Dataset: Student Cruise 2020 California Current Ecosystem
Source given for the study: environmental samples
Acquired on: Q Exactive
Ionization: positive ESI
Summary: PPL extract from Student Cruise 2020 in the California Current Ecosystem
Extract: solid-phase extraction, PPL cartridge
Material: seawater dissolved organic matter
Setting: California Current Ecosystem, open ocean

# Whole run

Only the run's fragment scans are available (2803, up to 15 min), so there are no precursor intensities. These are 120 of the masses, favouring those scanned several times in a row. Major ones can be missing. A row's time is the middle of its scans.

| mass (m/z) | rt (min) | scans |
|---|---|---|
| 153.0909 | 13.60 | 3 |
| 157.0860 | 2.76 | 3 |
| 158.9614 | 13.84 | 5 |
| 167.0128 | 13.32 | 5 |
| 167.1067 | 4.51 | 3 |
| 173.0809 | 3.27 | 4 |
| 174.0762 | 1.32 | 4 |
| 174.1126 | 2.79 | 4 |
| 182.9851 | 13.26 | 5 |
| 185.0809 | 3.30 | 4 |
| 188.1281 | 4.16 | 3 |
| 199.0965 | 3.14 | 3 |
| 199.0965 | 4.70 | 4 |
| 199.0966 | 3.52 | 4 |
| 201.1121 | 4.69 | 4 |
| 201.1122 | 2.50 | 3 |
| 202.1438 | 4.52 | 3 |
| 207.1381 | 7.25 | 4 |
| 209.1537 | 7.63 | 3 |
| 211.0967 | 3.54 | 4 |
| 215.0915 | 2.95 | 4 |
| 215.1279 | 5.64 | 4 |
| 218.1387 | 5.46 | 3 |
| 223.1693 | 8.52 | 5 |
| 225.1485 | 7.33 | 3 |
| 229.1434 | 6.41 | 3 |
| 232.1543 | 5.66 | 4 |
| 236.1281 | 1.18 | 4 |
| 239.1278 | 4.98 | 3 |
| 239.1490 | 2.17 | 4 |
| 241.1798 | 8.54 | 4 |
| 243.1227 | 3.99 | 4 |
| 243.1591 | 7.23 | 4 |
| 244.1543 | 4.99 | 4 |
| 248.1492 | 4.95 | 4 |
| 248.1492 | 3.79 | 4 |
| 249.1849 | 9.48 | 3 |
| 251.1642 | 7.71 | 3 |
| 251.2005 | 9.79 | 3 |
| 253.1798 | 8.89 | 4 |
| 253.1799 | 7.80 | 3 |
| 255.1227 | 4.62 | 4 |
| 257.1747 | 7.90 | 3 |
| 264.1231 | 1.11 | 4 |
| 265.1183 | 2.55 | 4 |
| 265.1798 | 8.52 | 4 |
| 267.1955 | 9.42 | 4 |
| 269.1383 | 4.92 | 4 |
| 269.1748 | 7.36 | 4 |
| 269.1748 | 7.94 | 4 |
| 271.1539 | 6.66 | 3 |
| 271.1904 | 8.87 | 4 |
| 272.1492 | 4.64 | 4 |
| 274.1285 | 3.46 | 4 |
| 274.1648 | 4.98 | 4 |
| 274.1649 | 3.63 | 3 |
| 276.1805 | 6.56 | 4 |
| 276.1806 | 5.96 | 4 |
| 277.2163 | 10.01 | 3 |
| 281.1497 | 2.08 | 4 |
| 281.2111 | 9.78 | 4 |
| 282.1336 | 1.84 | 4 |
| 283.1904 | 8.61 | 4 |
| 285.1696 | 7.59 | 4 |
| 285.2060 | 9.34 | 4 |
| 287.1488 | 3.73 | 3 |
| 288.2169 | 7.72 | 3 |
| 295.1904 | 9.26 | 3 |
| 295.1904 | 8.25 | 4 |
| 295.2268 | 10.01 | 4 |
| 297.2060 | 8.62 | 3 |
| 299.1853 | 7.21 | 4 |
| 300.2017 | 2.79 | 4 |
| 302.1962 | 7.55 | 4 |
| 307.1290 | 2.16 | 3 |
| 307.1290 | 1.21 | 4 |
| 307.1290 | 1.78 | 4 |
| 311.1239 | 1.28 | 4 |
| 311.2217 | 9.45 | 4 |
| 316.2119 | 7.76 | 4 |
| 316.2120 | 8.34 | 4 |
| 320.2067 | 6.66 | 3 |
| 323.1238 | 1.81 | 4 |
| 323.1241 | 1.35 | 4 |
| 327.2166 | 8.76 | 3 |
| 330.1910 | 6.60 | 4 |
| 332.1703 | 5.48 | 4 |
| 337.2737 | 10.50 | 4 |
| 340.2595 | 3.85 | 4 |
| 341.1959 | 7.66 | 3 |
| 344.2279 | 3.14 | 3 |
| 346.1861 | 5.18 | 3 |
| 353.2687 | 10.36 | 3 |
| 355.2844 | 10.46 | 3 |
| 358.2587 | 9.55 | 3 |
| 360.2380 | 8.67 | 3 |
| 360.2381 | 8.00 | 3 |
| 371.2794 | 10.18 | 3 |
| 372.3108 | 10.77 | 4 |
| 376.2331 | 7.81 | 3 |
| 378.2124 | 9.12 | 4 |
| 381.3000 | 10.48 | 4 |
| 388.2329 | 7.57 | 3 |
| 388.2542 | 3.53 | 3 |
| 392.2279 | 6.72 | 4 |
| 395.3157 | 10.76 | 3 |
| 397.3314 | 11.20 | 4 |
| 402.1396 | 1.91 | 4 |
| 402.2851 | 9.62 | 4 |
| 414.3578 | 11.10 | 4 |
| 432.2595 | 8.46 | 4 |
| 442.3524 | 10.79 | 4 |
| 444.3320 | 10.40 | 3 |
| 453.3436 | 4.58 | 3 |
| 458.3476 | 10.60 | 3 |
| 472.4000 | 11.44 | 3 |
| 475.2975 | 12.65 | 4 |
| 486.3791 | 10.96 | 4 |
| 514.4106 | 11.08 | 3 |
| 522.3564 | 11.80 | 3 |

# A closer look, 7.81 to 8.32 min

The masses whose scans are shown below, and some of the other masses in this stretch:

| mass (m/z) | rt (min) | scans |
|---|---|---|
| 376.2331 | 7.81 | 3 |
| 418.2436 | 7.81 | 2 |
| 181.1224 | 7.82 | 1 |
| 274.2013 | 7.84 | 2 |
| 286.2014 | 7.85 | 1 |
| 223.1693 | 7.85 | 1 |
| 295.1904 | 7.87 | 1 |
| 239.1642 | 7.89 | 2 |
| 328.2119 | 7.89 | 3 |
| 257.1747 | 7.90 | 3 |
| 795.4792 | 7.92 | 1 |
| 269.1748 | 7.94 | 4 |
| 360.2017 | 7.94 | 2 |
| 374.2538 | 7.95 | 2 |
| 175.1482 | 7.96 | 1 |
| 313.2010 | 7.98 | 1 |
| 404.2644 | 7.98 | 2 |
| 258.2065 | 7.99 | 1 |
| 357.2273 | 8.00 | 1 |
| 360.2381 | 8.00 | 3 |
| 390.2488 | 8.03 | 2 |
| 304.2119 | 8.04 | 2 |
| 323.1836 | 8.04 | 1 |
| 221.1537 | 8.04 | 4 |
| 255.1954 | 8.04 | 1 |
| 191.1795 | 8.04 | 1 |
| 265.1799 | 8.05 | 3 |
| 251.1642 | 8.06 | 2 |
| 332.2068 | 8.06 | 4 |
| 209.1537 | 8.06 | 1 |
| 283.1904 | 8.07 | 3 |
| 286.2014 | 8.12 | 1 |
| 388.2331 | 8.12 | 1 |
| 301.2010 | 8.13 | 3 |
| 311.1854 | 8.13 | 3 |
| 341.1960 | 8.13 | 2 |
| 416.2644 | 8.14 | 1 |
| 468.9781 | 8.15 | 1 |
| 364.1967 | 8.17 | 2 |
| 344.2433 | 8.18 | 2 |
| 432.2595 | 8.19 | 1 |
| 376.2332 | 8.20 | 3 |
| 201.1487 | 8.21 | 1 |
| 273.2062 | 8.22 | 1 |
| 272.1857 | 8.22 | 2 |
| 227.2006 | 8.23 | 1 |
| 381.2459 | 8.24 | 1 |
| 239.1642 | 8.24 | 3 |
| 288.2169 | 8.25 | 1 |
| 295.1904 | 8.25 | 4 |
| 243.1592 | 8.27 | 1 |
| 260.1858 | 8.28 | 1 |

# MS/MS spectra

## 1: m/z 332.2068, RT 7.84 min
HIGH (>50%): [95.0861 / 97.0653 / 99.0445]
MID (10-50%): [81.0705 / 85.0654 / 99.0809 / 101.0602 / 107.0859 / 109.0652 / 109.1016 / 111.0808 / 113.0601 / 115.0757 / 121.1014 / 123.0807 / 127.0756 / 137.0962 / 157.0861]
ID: Ion formula C16H30NO6+; adduct and structure open.
Fragment ions: 81.0705 C6H9+; 85.0654 C5H9O+; 95.0861 C7H11+; 97.0653 C6H9O+; 99.0445 C5H7O2+; 99.0809 C6H11O+; 101.0602 C5H9O2+; 107.0859 C8H11+; 109.0652 C7H9O+; 109.1016 C8H13+; 111.0808 C7H11O+; 113.0601 C6H9O2+; 115.0757 C6H11O2+; 127.0756 C7H11O2+; 157.0861 C8H13O3+

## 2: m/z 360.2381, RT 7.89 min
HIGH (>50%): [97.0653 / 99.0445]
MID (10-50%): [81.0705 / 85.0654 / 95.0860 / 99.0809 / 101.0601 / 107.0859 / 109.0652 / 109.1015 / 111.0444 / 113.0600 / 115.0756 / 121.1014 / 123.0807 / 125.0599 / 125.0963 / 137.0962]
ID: Ion formula C18H34NO6+; adduct and structure open.
Fragment ions: 81.0705 C6H9+; 85.0654 C5H9O+; 95.0860 C7H11+; 97.0653 C6H9O+; 99.0445 C5H7O2+; 99.0809 C6H11O+; 101.0601 C5H9O2+; 107.0859 C8H11+; 109.0652 C7H9O+; 109.1015 C8H13+; 111.0444 C6H7O2+; 113.0600 C6H9O2+; 115.0756 C6H11O2+; 125.0599 C7H9O2+

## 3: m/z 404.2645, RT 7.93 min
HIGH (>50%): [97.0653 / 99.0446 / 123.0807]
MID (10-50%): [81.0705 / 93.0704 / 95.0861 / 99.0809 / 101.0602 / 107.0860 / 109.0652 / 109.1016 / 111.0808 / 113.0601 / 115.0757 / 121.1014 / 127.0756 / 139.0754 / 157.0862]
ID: C20H38NO7+; most likely C20H34O7 as [M+NH4]+. No structure assigned.
Fragment ions: 81.0705 C6H9+; 93.0704 C7H9+; 95.0861 C7H11+; 97.0653 C6H9O+; 99.0446 C5H7O2+; 99.0809 C6H11O+; 101.0602 C5H9O2+; 107.0860 C8H11+; 109.0652 C7H9O+; 109.1016 C8H13+; 111.0808 C7H11O+; 113.0601 C6H9O2+; 115.0757 C6H11O2+; 127.0756 C7H11O2+; 157.0862 C8H13O3+

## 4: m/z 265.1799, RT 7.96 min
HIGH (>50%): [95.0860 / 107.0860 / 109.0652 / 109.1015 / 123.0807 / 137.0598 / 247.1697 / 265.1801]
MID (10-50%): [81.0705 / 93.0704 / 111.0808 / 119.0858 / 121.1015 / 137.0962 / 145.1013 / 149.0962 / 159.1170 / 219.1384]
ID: Ion formula C16H25O3+; adduct and structure open.
Fragment ions: 81.0705 C6H9+; 93.0704 C7H9+; 95.0860 C7H11+; 107.0860 C8H11+; 109.0652 C7H9O+; 109.1015 C8H13+; 111.0808 C7H11O+; 119.0858 C9H11+; 137.0598 C8H9O2+; 145.1013 C11H13+; 149.0962 C10H13O+; 159.1170 C12H15+; 219.1384 C14H19O2+ (loss of C2H6O); 247.1697 C16H23O2+ (loss of H2O); 265.1801 C16H25O3+ (precursor)

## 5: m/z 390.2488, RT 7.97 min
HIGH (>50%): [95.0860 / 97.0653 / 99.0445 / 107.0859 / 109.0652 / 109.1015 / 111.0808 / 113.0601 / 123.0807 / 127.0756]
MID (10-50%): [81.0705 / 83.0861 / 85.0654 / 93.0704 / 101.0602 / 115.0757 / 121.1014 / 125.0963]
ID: Ion formula C19H36NO7+; adduct and structure open.
Fragment ions: 81.0705 C6H9+; 83.0861 C6H11+; 85.0654 C5H9O+; 93.0704 C7H9+; 95.0860 C7H11+; 97.0653 C6H9O+; 99.0445 C5H7O2+; 101.0602 C5H9O2+; 107.0859 C8H11+; 109.0652 C7H9O+; 109.1015 C8H13+; 111.0808 C7H11O+; 113.0601 C6H9O2+; 115.0757 C6H11O2+; 127.0756 C7H11O2+

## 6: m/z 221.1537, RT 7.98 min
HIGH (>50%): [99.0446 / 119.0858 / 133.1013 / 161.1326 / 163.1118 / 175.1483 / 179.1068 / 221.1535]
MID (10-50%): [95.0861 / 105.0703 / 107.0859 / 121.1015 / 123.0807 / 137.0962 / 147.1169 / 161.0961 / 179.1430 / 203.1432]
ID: Ion formula C14H21O2+; adduct and structure open.
Fragment ions: 95.0861 C7H11+; 99.0446 C5H7O2+; 105.0703 C8H9+; 107.0859 C8H11+; 119.0858 C9H11+; 161.0961 C11H13O+ (loss of C3H8O); 161.1326 C12H17+ (loss of C2H4O2); 163.1118 C11H15O+ (loss of C3H6O); 175.1483 C13H19+ (loss of CH2O2); 179.1068 C11H15O2+ (loss of C3H6); 179.1430 C12H19O+ (loss of C2H2O); 203.1432 C14H19O+ (loss of H2O); 221.1535 C14H21O2+ (precursor)

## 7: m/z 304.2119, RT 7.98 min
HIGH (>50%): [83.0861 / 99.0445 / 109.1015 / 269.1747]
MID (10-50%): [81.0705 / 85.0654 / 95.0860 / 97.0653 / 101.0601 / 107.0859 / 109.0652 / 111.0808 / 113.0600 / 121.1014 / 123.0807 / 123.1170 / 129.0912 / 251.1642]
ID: Ion formula C15H30NO5+; adduct and structure open.
Fragment ions: 81.0705 C6H9+; 83.0861 C6H11+; 85.0654 C5H9O+; 95.0860 C7H11+; 97.0653 C6H9O+; 99.0445 C5H7O2+; 101.0601 C5H9O2+; 107.0859 C8H11+; 109.0652 C7H9O+; 109.1015 C8H13+; 111.0808 C7H11O+; 113.0600 C6H9O2+; 129.0912 C7H13O2+; 251.1642 C15H23O3+ (loss of 2 H2O + NH3); 269.1747 C15H25O4+ (loss of H2O + NH3)

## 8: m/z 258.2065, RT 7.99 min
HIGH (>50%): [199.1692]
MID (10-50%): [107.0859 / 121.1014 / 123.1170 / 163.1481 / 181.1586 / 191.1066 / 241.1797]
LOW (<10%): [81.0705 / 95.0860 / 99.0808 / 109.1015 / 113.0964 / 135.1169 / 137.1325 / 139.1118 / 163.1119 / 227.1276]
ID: C14H28NO3+; most likely C14H24O3 as [M+NH4]+. No structure assigned.
Fragment ions: 81.0705 C6H9+; 95.0860 C7H11+; 99.0808 C6H11O+; 107.0859 C8H11+; 109.1015 C8H13+; 113.0964 C7H13O+; 137.1325 C10H17+; 139.1118 C9H15O+; 163.1481 C12H19+; 181.1586 C12H21O+ (loss of C2H7NO2); 199.1692 C12H23O2+ (loss of C2H5NO); 241.1797 C14H25O3+ (loss of NH3)

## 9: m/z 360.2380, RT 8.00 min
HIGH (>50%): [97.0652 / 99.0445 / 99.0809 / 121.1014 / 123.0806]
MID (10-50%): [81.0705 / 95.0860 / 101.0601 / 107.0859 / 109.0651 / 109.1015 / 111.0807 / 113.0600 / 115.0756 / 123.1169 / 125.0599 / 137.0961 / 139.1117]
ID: C18H34NO6+; most likely C18H30O6 as [M+NH4]+. No structure assigned.
Fragment ions: 81.0705 C6H9+; 95.0860 C7H11+; 97.0652 C6H9O+; 99.0445 C5H7O2+; 99.0809 C6H11O+; 101.0601 C5H9O2+; 107.0859 C8H11+; 109.0651 C7H9O+; 109.1015 C8H13+; 111.0807 C7H11O+; 113.0600 C6H9O2+; 115.0756 C6H11O2+; 125.0599 C7H9O2+; 139.1117 C9H15O+

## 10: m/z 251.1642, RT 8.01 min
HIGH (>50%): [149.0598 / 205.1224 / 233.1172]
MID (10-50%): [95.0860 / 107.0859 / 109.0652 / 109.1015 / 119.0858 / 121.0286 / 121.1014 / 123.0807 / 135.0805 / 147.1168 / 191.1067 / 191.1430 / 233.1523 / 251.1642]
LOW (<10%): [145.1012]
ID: C15H23O3+; most likely C15H22O3 as [M+H]+. No structure assigned.
Fragment ions: 95.0860 C7H11+; 107.0859 C8H11+; 109.0652 C7H9O+; 109.1015 C8H13+; 119.0858 C9H11+; 121.0286 C7H5O2+; 135.0805 C9H11O+; 145.1012 C11H13+; 149.0598 C9H9O2+; 191.1067 C12H15O2+ (loss of C3H8O); 191.1430 C13H19O+ (loss of C2H4O2); 205.1224 C13H17O2+ (loss of C2H6O); 251.1642 C15H23O3+ (precursor)

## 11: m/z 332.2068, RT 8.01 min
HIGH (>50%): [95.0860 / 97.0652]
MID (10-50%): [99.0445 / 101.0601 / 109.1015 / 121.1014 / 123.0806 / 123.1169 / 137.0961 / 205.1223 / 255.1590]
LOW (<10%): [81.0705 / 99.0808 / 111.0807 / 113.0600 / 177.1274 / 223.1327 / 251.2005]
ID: Ion formula C16H30NO6+; adduct and structure open.
Fragment ions: 81.0705 C6H9+; 95.0860 C7H11+; 97.0652 C6H9O+; 99.0445 C5H7O2+; 99.0808 C6H11O+; 101.0601 C5H9O2+; 109.1015 C8H13+; 111.0807 C7H11O+; 113.0600 C6H9O2+; 177.1274 C12H17O+; 205.1223 C13H17O2+; 223.1327 C13H19O3+; 255.1590 C14H23O4+ (loss of C2H7NO2)

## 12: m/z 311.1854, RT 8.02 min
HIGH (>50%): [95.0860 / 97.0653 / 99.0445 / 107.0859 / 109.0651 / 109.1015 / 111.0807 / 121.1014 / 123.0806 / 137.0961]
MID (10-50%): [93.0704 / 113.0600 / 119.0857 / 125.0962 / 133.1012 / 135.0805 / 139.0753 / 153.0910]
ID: Ion formula C17H27O5+; adduct and structure open.
Fragment ions: 93.0704 C7H9+; 95.0860 C7H11+; 97.0653 C6H9O+; 99.0445 C5H7O2+; 107.0859 C8H11+; 109.0651 C7H9O+; 109.1015 C8H13+; 111.0807 C7H11O+; 113.0600 C6H9O2+; 119.0857 C9H11+; 135.0805 C9H11O+; 153.0910 C9H13O2+

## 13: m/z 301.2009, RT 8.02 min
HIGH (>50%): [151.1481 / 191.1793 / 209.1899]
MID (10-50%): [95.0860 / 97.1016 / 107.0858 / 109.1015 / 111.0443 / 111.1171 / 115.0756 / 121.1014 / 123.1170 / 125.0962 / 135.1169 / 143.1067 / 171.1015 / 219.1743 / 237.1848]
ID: C16H29O5+; most likely C16H28O5 as [M+H]+. No structure assigned.
Fragment ions: 95.0860 C7H11+; 97.1016 C7H13+; 107.0858 C8H11+; 109.1015 C8H13+; 111.0443 C6H7O2+; 111.1171 C8H15+; 115.0756 C6H11O2+; 143.1067 C8H15O2+; 151.1481 C11H19+; 171.1015 C9H15O3+; 191.1793 C14H23+; 209.1899 C14H25O+ (loss of C2H4O4); 219.1743 C15H23O+; 237.1848 C15H25O2+ (loss of CH2O2 + H2O)

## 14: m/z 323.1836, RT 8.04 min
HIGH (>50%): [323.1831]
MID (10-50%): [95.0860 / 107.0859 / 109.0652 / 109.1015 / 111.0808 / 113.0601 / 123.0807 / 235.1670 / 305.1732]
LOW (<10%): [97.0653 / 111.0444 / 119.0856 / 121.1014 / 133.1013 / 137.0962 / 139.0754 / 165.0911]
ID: Tentative composition C16H28NaO5+.
Fragment ions: 95.0860 C7H11+; 97.0653 C6H9O+; 107.0859 C8H11+; 109.0652 C7H9O+; 109.1015 C8H13+; 111.0444 C6H7O2+; 111.0808 C7H11O+; 113.0601 C6H9O2+; 119.0856 C9H11+; 165.0911 C10H13O2+; 235.1670 C13H24NaO2+ (loss of C3H4O3); 305.1732 C16H26NaO4+ (loss of H2O); 323.1831 C16H28NaO5+ (precursor)

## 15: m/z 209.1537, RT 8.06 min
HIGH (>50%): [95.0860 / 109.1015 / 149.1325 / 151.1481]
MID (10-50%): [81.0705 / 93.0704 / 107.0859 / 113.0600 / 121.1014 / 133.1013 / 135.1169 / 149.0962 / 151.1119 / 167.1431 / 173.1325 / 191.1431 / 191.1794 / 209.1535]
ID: Ion formula C13H21O2+; adduct and structure open.
Fragment ions: 81.0705 C6H9+; 93.0704 C7H9+; 95.0860 C7H11+; 107.0859 C8H11+; 109.1015 C8H13+; 113.0600 C6H9O2+ (loss of C7H12); 149.0962 C10H13O+ (loss of C3H8O); 149.1325 C11H17+ (loss of C2H4O2); 151.1119 C10H15O+ (loss of C3H6O); 151.1481 C11H19+ (loss of C2H2O2); 167.1431 C11H19O+ (loss of C2H2O); 173.1325 C13H17+ (loss of 2 H2O); 191.1431 C13H19O+ (loss of H2O); 209.1535 C13H21O2+ (precursor)

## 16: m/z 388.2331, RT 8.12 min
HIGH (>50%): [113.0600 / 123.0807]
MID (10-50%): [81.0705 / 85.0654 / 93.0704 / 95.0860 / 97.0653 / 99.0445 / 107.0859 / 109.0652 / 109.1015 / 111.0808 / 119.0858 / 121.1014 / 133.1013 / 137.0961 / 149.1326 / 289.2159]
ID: Tentative composition C19H34NO7+.
Fragment ions: 81.0705 C6H9+; 85.0654 C5H9O+; 93.0704 C7H9+; 95.0860 C7H11+; 97.0653 C6H9O+; 99.0445 C5H7O2+; 107.0859 C8H11+; 109.0652 C7H9O+; 109.1015 C8H13+; 111.0808 C7H11O+; 113.0600 C6H9O2+; 119.0858 C9H11+; 149.1326 C11H17+

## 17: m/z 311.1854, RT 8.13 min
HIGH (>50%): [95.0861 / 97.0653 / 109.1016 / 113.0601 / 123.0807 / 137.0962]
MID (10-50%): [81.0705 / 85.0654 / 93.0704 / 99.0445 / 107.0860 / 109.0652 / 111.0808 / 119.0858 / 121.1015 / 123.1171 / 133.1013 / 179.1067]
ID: Ion formula C17H27O5+; adduct and structure open. A better scan would help confirm this.
Fragment ions: 81.0705 C6H9+; 85.0654 C5H9O+; 93.0704 C7H9+; 95.0861 C7H11+; 97.0653 C6H9O+; 99.0445 C5H7O2+; 107.0860 C8H11+; 109.0652 C7H9O+; 109.1016 C8H13+; 111.0808 C7H11O+; 113.0601 C6H9O2+; 119.0858 C9H11+; 179.1067 C11H15O2+

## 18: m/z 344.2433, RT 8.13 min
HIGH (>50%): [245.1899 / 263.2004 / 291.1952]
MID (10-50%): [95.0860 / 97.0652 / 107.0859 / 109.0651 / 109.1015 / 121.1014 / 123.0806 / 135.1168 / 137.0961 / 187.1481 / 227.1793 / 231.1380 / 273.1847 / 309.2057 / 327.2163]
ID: C18H34NO5+; most likely C18H30O5 as [M+NH4]+. No structure assigned.
Fragment ions: 95.0860 C7H11+; 97.0652 C6H9O+; 107.0859 C8H11+; 109.0651 C7H9O+; 109.1015 C8H13+; 187.1481 C14H19+; 227.1793 C17H23+; 231.1380 C15H19O2+; 245.1899 C17H25O+; 263.2004 C17H27O2+; 273.1847 C18H25O2+

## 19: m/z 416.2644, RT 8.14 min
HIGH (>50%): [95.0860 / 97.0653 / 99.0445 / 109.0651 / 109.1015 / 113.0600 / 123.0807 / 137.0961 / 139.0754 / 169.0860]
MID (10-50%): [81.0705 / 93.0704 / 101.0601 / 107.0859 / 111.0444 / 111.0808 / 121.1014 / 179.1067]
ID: C21H38NO7+; most likely C21H34O7 as [M+NH4]+. No structure assigned.
Fragment ions: 81.0705 C6H9+; 93.0704 C7H9+; 95.0860 C7H11+; 97.0653 C6H9O+; 99.0445 C5H7O2+; 101.0601 C5H9O2+; 107.0859 C8H11+; 109.0651 C7H9O+; 109.1015 C8H13+; 111.0444 C6H7O2+; 111.0808 C7H11O+; 113.0600 C6H9O2+; 169.0860 C9H13O3+; 179.1067 C11H15O2+

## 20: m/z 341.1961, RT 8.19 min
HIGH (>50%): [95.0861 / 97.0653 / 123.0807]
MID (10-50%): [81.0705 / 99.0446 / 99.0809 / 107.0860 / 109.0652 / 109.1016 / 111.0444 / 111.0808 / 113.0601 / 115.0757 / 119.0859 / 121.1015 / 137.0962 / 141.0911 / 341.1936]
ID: Tentative composition C18H29O6+.
Fragment ions: 81.0705 C6H9+; 95.0861 C7H11+; 97.0653 C6H9O+; 99.0446 C5H7O2+; 99.0809 C6H11O+; 107.0860 C8H11+; 109.0652 C7H9O+; 109.1016 C8H13+; 111.0444 C6H7O2+; 111.0808 C7H11O+; 113.0601 C6H9O2+; 115.0757 C6H11O2+; 119.0859 C9H11+; 141.0911 C8H13O2+; 341.1936 C18H29O6+ (precursor)

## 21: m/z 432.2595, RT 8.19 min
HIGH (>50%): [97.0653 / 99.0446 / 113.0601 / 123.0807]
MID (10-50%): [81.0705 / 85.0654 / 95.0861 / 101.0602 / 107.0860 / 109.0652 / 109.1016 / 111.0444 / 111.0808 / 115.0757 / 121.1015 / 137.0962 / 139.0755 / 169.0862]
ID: C21H38NO8+; most likely C21H34O8 as [M+NH4]+. No structure assigned.
Fragment ions: 81.0705 C6H9+; 85.0654 C5H9O+; 95.0861 C7H11+; 97.0653 C6H9O+; 99.0446 C5H7O2+; 101.0602 C5H9O2+; 107.0860 C8H11+; 109.0652 C7H9O+; 109.1016 C8H13+; 111.0444 C6H7O2+; 111.0808 C7H11O+; 113.0601 C6H9O2+; 115.0757 C6H11O2+; 169.0862 C9H13O3+

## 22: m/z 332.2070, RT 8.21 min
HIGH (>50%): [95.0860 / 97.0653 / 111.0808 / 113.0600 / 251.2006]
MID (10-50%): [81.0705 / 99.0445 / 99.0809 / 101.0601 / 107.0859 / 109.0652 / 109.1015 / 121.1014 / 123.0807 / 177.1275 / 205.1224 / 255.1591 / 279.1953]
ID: Tentative composition C16H30NO6+. A better scan would help confirm this.
Fragment ions: 81.0705 C6H9+; 95.0860 C7H11+; 97.0653 C6H9O+; 99.0445 C5H7O2+; 99.0809 C6H11O+; 101.0601 C5H9O2+; 107.0859 C8H11+; 109.0652 C7H9O+; 109.1015 C8H13+; 111.0808 C7H11O+; 113.0600 C6H9O2+; 177.1275 C12H17O+; 205.1224 C13H17O2+; 255.1591 C14H23O4+ (loss of C2H7NO2)

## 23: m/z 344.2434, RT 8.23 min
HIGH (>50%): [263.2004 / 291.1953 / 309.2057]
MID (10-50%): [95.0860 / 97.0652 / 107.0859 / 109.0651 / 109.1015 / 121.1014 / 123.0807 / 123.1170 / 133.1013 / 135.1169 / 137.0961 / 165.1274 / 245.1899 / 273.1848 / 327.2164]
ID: C18H34NO5+; most likely C18H30O5 as [M+NH4]+. No structure assigned.
Fragment ions: 95.0860 C7H11+; 97.0652 C6H9O+; 107.0859 C8H11+; 109.0651 C7H9O+; 109.1015 C8H13+; 165.1274 C11H17O+; 245.1899 C17H25O+; 263.2004 C17H27O2+; 273.1848 C18H25O2+

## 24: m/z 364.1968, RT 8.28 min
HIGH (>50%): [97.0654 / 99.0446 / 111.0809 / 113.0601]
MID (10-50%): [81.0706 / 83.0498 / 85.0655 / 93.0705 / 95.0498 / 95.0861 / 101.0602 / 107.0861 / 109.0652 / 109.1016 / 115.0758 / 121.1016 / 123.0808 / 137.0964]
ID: Tentative composition C16H30NO8+.
Fragment ions: 81.0706 C6H9+; 83.0498 C5H7O+; 85.0655 C5H9O+; 93.0705 C7H9+; 95.0498 C6H7O+; 95.0861 C7H11+; 97.0654 C6H9O+; 99.0446 C5H7O2+; 101.0602 C5H9O2+; 107.0861 C8H11+; 109.0652 C7H9O+; 109.1016 C8H13+; 111.0809 C7H11O+; 113.0601 C6H9O2+; 115.0758 C6H11O2+

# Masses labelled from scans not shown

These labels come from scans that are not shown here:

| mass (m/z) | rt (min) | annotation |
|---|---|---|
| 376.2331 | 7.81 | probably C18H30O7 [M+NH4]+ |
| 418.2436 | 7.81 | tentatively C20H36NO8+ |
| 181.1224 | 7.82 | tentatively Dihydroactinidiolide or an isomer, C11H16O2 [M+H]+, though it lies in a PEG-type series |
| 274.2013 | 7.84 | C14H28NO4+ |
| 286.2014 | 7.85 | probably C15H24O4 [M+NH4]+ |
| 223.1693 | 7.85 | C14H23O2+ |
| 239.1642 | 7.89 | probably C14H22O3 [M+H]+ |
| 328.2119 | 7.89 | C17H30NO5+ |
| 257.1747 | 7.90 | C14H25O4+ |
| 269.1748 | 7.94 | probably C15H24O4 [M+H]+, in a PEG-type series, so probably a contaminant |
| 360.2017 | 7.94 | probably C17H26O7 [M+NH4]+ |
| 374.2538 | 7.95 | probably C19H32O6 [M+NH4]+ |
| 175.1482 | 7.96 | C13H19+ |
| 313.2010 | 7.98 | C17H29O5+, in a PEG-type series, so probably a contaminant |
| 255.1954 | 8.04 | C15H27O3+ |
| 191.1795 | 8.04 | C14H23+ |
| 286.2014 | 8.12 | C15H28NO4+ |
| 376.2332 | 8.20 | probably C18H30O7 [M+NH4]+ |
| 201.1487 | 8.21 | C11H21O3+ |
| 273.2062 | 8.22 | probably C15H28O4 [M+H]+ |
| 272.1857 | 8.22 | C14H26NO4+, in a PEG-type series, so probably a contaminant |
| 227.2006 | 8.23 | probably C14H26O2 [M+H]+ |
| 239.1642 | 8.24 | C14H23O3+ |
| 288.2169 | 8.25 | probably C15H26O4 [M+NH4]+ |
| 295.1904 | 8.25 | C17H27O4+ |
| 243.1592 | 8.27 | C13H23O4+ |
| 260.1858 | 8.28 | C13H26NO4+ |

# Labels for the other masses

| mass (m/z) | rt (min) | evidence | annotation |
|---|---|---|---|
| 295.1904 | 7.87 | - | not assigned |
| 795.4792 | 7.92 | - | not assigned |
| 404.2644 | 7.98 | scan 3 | probably C20H34O7 [M+NH4]+, in a PEG-type series, so probably a contaminant |
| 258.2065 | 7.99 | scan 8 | probably C14H24O3 [M+NH4]+ |
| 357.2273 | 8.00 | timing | probably [M+H]+ of the molecule that gives 374.2538 (C19H32O6) |
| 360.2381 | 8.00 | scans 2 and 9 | probably C18H30O6 [M+NH4]+, in a PEG-type series, so probably a contaminant |
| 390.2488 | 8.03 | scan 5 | C19H36NO7+ |
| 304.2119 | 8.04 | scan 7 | C15H30NO5+ |
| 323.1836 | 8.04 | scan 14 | tentatively C16H28NaO5+ |
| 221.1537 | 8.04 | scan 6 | C14H21O2+ |
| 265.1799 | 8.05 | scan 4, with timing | probably [M+H-2H2O]+ of the molecule that gives 301.2010 (C16H28O5) |
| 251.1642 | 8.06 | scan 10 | probably C15H22O3 [M+H]+ |
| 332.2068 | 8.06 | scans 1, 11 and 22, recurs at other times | C16H30NO6+ (perhaps background, or a peak's tail) |
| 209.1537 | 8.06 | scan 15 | C13H21O2+ |
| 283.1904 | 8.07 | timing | probably [M+H-H2O]+ of the molecule that gives 301.2010 (C16H28O5) |
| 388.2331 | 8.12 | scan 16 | tentatively C19H34NO7+ |
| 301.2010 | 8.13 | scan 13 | probably C16H28O5 [M+H]+ |
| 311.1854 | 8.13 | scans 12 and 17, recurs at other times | C17H27O5+ (perhaps background, or a peak's tail) |
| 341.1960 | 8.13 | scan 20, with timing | probably [M+H-H2O]+ of the molecule that gives 376.2332 (C18H30O7) |
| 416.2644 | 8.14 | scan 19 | probably C21H34O7 [M+NH4]+ |
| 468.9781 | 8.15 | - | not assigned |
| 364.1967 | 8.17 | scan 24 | tentatively C16H30NO8+ |
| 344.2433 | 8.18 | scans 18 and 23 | probably C18H30O5 [M+NH4]+ |
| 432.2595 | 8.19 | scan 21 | probably C21H34O8 [M+NH4]+ |
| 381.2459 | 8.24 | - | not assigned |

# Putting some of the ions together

- At 7.95 min, 2 masses probably come from one molecule, C19H32O6: 374.2538 [M+NH4]+ and 357.2273 [M+H]+.
- At 8.13 min, 3 masses probably come from one molecule, C16H28O5: 301.2010 [M+H]+, 283.1904 [M+H-H2O]+ and 265.1799 [M+H-2H2O]+.
- At 8.20 min, 2 masses probably come from one molecule, C18H30O7: 376.2332 [M+NH4]+ and 341.1960 [M+H-H2O]+.